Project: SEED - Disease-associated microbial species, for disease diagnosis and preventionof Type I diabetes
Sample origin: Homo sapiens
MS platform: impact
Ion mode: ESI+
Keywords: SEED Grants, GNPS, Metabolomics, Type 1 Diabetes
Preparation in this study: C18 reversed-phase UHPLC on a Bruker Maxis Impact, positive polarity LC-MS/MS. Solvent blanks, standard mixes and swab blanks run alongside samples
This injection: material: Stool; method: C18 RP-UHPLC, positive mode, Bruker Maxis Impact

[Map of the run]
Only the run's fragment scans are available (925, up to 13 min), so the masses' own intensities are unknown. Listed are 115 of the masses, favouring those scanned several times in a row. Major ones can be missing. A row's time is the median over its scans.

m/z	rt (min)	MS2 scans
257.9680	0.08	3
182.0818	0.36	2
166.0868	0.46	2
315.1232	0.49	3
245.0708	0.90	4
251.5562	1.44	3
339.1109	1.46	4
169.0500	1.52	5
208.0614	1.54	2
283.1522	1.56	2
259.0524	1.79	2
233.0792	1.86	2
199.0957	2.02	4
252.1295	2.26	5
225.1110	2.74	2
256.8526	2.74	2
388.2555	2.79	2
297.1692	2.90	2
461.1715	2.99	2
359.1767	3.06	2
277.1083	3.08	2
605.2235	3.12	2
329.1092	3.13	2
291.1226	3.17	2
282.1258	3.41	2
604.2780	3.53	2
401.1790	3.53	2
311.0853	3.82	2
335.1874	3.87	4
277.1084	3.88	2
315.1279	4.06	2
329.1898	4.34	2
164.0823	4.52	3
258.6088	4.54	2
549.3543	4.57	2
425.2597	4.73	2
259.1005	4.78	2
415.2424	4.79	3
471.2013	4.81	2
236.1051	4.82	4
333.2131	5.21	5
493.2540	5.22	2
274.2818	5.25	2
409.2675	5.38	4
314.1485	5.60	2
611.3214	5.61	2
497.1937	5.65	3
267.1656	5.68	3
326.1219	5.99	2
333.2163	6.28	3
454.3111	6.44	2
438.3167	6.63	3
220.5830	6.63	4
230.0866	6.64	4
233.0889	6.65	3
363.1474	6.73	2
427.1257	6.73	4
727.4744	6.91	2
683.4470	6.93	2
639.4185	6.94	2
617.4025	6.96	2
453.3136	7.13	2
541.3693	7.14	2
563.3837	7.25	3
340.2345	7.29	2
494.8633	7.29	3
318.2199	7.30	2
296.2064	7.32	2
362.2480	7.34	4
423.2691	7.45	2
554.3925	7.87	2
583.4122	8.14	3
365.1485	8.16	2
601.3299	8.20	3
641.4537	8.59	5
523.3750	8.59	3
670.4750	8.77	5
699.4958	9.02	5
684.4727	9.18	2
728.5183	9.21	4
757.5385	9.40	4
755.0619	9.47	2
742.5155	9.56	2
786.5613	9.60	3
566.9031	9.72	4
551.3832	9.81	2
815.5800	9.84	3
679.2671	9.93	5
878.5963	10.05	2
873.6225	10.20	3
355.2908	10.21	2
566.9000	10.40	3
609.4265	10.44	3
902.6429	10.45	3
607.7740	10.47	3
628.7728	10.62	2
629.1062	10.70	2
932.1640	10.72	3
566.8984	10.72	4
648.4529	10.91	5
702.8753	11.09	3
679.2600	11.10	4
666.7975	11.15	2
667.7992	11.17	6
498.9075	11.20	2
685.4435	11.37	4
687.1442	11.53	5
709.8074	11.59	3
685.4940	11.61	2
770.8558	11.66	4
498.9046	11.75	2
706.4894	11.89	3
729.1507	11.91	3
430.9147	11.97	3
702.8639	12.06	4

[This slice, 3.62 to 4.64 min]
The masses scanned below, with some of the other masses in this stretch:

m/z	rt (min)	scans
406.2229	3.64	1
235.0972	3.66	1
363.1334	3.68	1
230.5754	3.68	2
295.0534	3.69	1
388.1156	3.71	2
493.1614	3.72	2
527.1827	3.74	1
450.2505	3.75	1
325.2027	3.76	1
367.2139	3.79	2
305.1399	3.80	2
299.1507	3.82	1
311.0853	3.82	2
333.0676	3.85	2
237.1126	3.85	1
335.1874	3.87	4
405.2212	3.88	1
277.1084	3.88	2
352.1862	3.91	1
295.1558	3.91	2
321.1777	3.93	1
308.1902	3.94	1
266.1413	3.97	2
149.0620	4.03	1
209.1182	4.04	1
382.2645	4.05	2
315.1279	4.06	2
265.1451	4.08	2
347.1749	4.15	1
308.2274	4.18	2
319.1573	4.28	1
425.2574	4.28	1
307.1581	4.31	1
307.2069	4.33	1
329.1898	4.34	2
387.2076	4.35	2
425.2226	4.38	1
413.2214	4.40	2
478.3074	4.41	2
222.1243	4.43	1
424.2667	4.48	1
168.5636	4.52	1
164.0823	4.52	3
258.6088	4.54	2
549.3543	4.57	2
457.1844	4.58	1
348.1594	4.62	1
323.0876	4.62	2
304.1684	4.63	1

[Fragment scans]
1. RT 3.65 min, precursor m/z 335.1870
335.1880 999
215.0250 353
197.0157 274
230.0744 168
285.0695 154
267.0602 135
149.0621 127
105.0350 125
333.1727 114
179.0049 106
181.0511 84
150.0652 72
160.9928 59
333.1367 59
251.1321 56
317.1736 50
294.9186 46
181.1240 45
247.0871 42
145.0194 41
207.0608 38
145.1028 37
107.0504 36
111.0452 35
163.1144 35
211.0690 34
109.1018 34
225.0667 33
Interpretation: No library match. Formula: undetermined. Neutral losses: H2O to 317.1736. Fragments with one fitting formula: 109.1018 C8H13+.

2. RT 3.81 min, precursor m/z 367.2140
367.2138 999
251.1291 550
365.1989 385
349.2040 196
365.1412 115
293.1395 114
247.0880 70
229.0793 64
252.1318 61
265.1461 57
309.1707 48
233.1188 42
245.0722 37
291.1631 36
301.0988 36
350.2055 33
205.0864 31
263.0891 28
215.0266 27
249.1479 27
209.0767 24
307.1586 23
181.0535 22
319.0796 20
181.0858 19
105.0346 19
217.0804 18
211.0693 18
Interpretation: Tentative composition C20H31O6+.
Peak formulas, by exact mass:
367.2138 precursor
349.2040 C20H29O5+ loss of H2O
309.1707 C17H25O5+ loss of C3H6O
293.1395 C16H21O5+ loss of C4H10O
265.1461 C15H21O4+ loss of C5H10O2
251.1291 C14H19O4+ loss of C6H12O2
249.1479 C15H21O3+ loss of C5H10O3
233.1188 C14H17O3+ loss of C6H14O3
205.0864 C12H13O3+ loss of C8H18O3

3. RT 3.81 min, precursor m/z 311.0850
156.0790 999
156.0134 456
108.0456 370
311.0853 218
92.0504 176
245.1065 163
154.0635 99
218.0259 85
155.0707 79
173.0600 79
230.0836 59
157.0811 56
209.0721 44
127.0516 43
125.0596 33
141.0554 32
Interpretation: Tentatively Sulfadimethoxine, COc1cc(NS(=O)(=O)c2ccc(N)cc2)nc(OC)n1 or a related isomer (C12H14N4O4S, [M+H]+). Another ion of the same compound would help confirm this.
Peak formulas, by exact mass:
245.1065 C12H13N4O2+ loss of H2O2S
156.0134 C6H6NO2S+ loss of C6H9N3O2
155.0707 C8H11O3+ loss of C4H4N4OS
127.0516 C5H7N2O2+ loss of C7H8N2O2S
108.0456 C6H6NO+
92.0504 C6H6N+

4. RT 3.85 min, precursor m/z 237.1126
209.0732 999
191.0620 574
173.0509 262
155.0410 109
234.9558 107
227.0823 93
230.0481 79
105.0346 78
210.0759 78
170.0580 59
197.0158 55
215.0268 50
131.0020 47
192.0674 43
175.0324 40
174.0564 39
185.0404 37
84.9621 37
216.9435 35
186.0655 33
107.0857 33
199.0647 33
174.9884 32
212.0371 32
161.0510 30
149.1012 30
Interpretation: Tentative composition C13H17O4+. A better scan would help confirm this. Much of the strong signal is not assigned to this ion.

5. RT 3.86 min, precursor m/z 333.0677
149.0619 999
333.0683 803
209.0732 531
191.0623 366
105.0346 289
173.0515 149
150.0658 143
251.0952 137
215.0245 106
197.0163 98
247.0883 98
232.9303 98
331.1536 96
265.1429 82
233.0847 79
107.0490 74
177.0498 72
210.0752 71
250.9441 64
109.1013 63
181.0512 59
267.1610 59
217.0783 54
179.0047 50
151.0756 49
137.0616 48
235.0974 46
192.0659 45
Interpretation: Elutes with scan 3, and together they fit one molecule, C12H14N4O4S, as [M+H]+ there and [M+Na]+ here. Going by this scan only: Likely inorganic or metal-containing ion. A better scan would help confirm this.

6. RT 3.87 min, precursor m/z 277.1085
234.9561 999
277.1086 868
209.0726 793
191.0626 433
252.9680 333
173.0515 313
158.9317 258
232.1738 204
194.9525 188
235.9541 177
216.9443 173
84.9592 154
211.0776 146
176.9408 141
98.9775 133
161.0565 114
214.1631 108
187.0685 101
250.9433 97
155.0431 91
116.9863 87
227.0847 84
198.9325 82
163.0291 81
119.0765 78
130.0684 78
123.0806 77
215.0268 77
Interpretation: Likely inorganic or metal-containing ion. A better scan would help confirm this.

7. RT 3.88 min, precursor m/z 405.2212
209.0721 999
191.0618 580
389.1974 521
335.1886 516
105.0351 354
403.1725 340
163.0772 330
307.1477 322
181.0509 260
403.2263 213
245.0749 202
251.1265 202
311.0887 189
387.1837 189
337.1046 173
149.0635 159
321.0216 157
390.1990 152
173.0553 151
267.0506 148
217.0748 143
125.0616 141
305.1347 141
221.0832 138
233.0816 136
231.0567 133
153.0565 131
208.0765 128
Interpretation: Tentative composition C21H34NaO6+. Another ion of the same compound would help confirm this. Much of the strong signal is not assigned to this ion.

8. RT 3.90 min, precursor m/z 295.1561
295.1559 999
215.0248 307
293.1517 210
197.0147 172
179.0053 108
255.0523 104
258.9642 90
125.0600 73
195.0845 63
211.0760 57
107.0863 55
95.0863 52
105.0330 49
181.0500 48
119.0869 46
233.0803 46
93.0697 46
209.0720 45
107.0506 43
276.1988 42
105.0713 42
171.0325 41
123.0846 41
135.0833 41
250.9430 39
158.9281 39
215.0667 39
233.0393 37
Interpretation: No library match. Formula: undetermined. Fragments with one fitting formula: 107.0863 C8H11+, 95.0863 C7H11+.

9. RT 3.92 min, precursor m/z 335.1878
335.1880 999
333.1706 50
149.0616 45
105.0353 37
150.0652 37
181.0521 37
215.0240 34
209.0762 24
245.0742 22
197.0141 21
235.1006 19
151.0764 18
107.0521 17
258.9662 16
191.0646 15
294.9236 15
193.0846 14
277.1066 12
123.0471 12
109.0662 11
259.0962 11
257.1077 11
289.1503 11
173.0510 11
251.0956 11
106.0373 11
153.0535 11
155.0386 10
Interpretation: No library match. Formula: undetermined.

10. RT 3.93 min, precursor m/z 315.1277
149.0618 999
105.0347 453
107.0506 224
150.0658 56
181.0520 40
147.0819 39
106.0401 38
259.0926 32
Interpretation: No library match. Formula candidates: C16H19N4OS+, score 0.25.

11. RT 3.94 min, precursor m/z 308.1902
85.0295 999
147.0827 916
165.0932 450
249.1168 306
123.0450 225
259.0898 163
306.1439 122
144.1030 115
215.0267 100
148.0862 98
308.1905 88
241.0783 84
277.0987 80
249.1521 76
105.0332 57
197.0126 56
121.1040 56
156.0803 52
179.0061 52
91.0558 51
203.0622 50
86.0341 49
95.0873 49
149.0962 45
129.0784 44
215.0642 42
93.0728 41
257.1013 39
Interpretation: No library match. Formula candidates: C14H30NO4S+, score 0.32. Neutral losses: C3H9N to 249.1168. Fragments with one fitting formula: 85.0295 C4H5O2+.

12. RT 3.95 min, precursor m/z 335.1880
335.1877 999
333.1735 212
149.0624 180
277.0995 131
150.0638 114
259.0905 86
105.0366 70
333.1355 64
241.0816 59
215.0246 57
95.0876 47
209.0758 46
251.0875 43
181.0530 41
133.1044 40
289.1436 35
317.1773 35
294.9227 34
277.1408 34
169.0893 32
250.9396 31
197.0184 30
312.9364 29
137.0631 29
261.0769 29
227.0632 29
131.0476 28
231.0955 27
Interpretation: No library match. Formula: undetermined. Neutral losses: H2O to 317.1773, C2H6O to 289.1436.

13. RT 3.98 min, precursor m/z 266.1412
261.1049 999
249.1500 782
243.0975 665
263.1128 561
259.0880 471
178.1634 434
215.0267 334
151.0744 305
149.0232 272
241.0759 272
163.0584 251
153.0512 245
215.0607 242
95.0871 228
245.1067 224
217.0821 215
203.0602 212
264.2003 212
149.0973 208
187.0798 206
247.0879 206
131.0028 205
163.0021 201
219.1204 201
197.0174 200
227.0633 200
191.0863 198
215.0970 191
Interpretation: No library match. Formula: undetermined. Fragments with one fitting formula: 95.0871 C7H11+.

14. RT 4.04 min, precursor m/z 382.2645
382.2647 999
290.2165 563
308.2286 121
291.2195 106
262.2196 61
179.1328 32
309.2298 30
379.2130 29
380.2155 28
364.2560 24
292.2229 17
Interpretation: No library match. Formula: undetermined.

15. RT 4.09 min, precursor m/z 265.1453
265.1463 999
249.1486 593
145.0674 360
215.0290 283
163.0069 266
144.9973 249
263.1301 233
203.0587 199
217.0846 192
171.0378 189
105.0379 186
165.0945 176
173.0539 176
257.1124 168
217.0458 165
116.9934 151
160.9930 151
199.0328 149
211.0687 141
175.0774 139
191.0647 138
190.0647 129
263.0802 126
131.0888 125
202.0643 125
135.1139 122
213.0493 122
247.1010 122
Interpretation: Tentative composition C15H21O4+. A better scan would help confirm this. Much of the strong signal is not assigned to this ion.

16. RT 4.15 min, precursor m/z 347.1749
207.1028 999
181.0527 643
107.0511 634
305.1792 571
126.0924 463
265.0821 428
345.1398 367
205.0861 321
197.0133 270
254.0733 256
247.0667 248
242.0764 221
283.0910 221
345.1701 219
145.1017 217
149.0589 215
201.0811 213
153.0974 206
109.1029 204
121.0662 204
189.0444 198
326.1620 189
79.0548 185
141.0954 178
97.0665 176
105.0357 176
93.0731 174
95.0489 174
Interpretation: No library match. Formula: undetermined. Fragments with one fitting formula: 109.1029 C8H13+, 97.0665 C6H9O+.

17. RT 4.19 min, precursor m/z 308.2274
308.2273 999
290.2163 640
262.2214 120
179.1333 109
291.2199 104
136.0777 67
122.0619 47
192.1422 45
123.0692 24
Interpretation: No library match. Formula: undetermined. Neutral losses: H2O to 290.2163, CH2O2 to 262.2214.

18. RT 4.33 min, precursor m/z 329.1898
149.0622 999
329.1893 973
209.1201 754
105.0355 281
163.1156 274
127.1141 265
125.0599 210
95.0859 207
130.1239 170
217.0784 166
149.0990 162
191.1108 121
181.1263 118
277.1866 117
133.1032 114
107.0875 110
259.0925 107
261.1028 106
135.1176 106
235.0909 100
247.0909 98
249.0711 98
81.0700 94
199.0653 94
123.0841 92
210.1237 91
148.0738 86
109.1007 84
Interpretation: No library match. Formula candidates: C16H29N2O3S+, score 0.19. Fragments with one fitting formula: 135.1176 C10H15+, 107.0875 C8H11+.

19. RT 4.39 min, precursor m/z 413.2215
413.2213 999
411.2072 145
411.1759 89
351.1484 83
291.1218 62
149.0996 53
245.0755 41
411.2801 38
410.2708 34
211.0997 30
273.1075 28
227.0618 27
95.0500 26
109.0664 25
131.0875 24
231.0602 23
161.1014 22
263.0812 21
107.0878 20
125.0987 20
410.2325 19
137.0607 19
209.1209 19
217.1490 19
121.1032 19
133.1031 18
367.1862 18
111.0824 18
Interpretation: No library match. Formula: undetermined. Fragments with one fitting formula: 111.0824 C7H11O+.

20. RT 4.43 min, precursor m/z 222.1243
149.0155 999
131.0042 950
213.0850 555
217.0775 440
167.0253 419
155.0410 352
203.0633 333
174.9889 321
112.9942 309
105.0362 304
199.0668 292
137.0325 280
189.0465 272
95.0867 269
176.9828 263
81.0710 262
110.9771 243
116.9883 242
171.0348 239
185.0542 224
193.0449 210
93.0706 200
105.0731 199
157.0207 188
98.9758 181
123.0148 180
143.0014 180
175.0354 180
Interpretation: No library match. Formula: undetermined. Fragments with one fitting formula: 95.0867 C7H11+, 93.0706 C7H9+, 81.0710 C6H9+.

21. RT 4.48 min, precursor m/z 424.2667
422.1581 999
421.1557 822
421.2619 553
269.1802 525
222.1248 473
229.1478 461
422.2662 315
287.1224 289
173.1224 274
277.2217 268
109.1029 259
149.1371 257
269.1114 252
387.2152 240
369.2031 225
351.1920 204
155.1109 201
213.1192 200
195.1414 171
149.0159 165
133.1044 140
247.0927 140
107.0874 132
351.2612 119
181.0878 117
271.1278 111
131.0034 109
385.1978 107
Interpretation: Tentative composition C21H39NNaO6+. Another ion of the same compound would help confirm this. Much of the strong signal is not assigned to this ion.

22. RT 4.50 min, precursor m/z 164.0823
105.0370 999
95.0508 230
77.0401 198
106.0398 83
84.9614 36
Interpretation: Tentative composition C8H10N3O+. Much of the strong signal is not assigned to this ion.

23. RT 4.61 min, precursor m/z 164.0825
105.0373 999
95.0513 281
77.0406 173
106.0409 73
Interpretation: Tentative composition C8H10N3O+. The call may need more than this one scan. Much of the strong signal is not assigned to this ion.

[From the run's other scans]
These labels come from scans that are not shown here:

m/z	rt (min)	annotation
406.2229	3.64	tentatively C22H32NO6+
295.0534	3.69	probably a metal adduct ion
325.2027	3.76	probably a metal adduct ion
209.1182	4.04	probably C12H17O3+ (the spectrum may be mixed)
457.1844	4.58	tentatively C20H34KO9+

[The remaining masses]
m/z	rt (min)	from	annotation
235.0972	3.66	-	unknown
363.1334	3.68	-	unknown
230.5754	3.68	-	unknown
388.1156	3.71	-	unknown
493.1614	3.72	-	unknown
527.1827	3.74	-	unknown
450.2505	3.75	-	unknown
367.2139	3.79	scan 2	tentatively C20H31O6+
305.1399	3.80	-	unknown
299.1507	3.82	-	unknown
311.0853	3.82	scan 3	tentatively Sulfadimethoxine or an isomer, C12H14N4O4S [M+H]+, often an added standard
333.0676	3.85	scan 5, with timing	probably [M+Na]+ of the molecule that gives 311.0853 (tentatively Sulfadimethoxine or an isomer), often an added standard
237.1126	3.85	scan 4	tentatively C13H17O4+ (the spectrum may be mixed)
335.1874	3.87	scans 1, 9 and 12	unknown
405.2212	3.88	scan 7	tentatively C21H34NaO6+ (the spectrum may be mixed)
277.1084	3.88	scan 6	probably an inorganic or metal-containing ion
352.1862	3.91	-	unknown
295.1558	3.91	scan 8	unknown
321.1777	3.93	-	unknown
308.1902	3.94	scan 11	unknown
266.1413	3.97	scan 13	unknown
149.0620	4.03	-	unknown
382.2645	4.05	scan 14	unknown
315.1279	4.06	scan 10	unknown
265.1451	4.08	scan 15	tentatively C15H21O4+ (the spectrum may be mixed)
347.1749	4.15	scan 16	unknown
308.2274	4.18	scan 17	unknown
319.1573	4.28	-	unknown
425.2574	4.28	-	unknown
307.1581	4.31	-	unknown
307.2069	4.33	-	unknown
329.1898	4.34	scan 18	unknown
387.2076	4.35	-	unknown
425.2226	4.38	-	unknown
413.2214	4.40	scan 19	unknown
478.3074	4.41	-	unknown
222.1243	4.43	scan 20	unknown
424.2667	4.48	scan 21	tentatively C21H39NNaO6+ (the spectrum may be mixed)
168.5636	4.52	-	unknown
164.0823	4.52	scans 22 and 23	tentatively C8H10N3O+ (the spectrum may be mixed)
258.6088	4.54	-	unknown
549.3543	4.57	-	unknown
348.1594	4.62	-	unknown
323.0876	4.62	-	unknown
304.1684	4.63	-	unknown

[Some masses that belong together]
- At 3.82 min, 2 masses probably come from one molecule, tentatively Sulfadimethoxine or an isomer (C12H14N4O4S), often an added standard: 311.0853 [M+H]+ and 333.0676 [M+Na]+.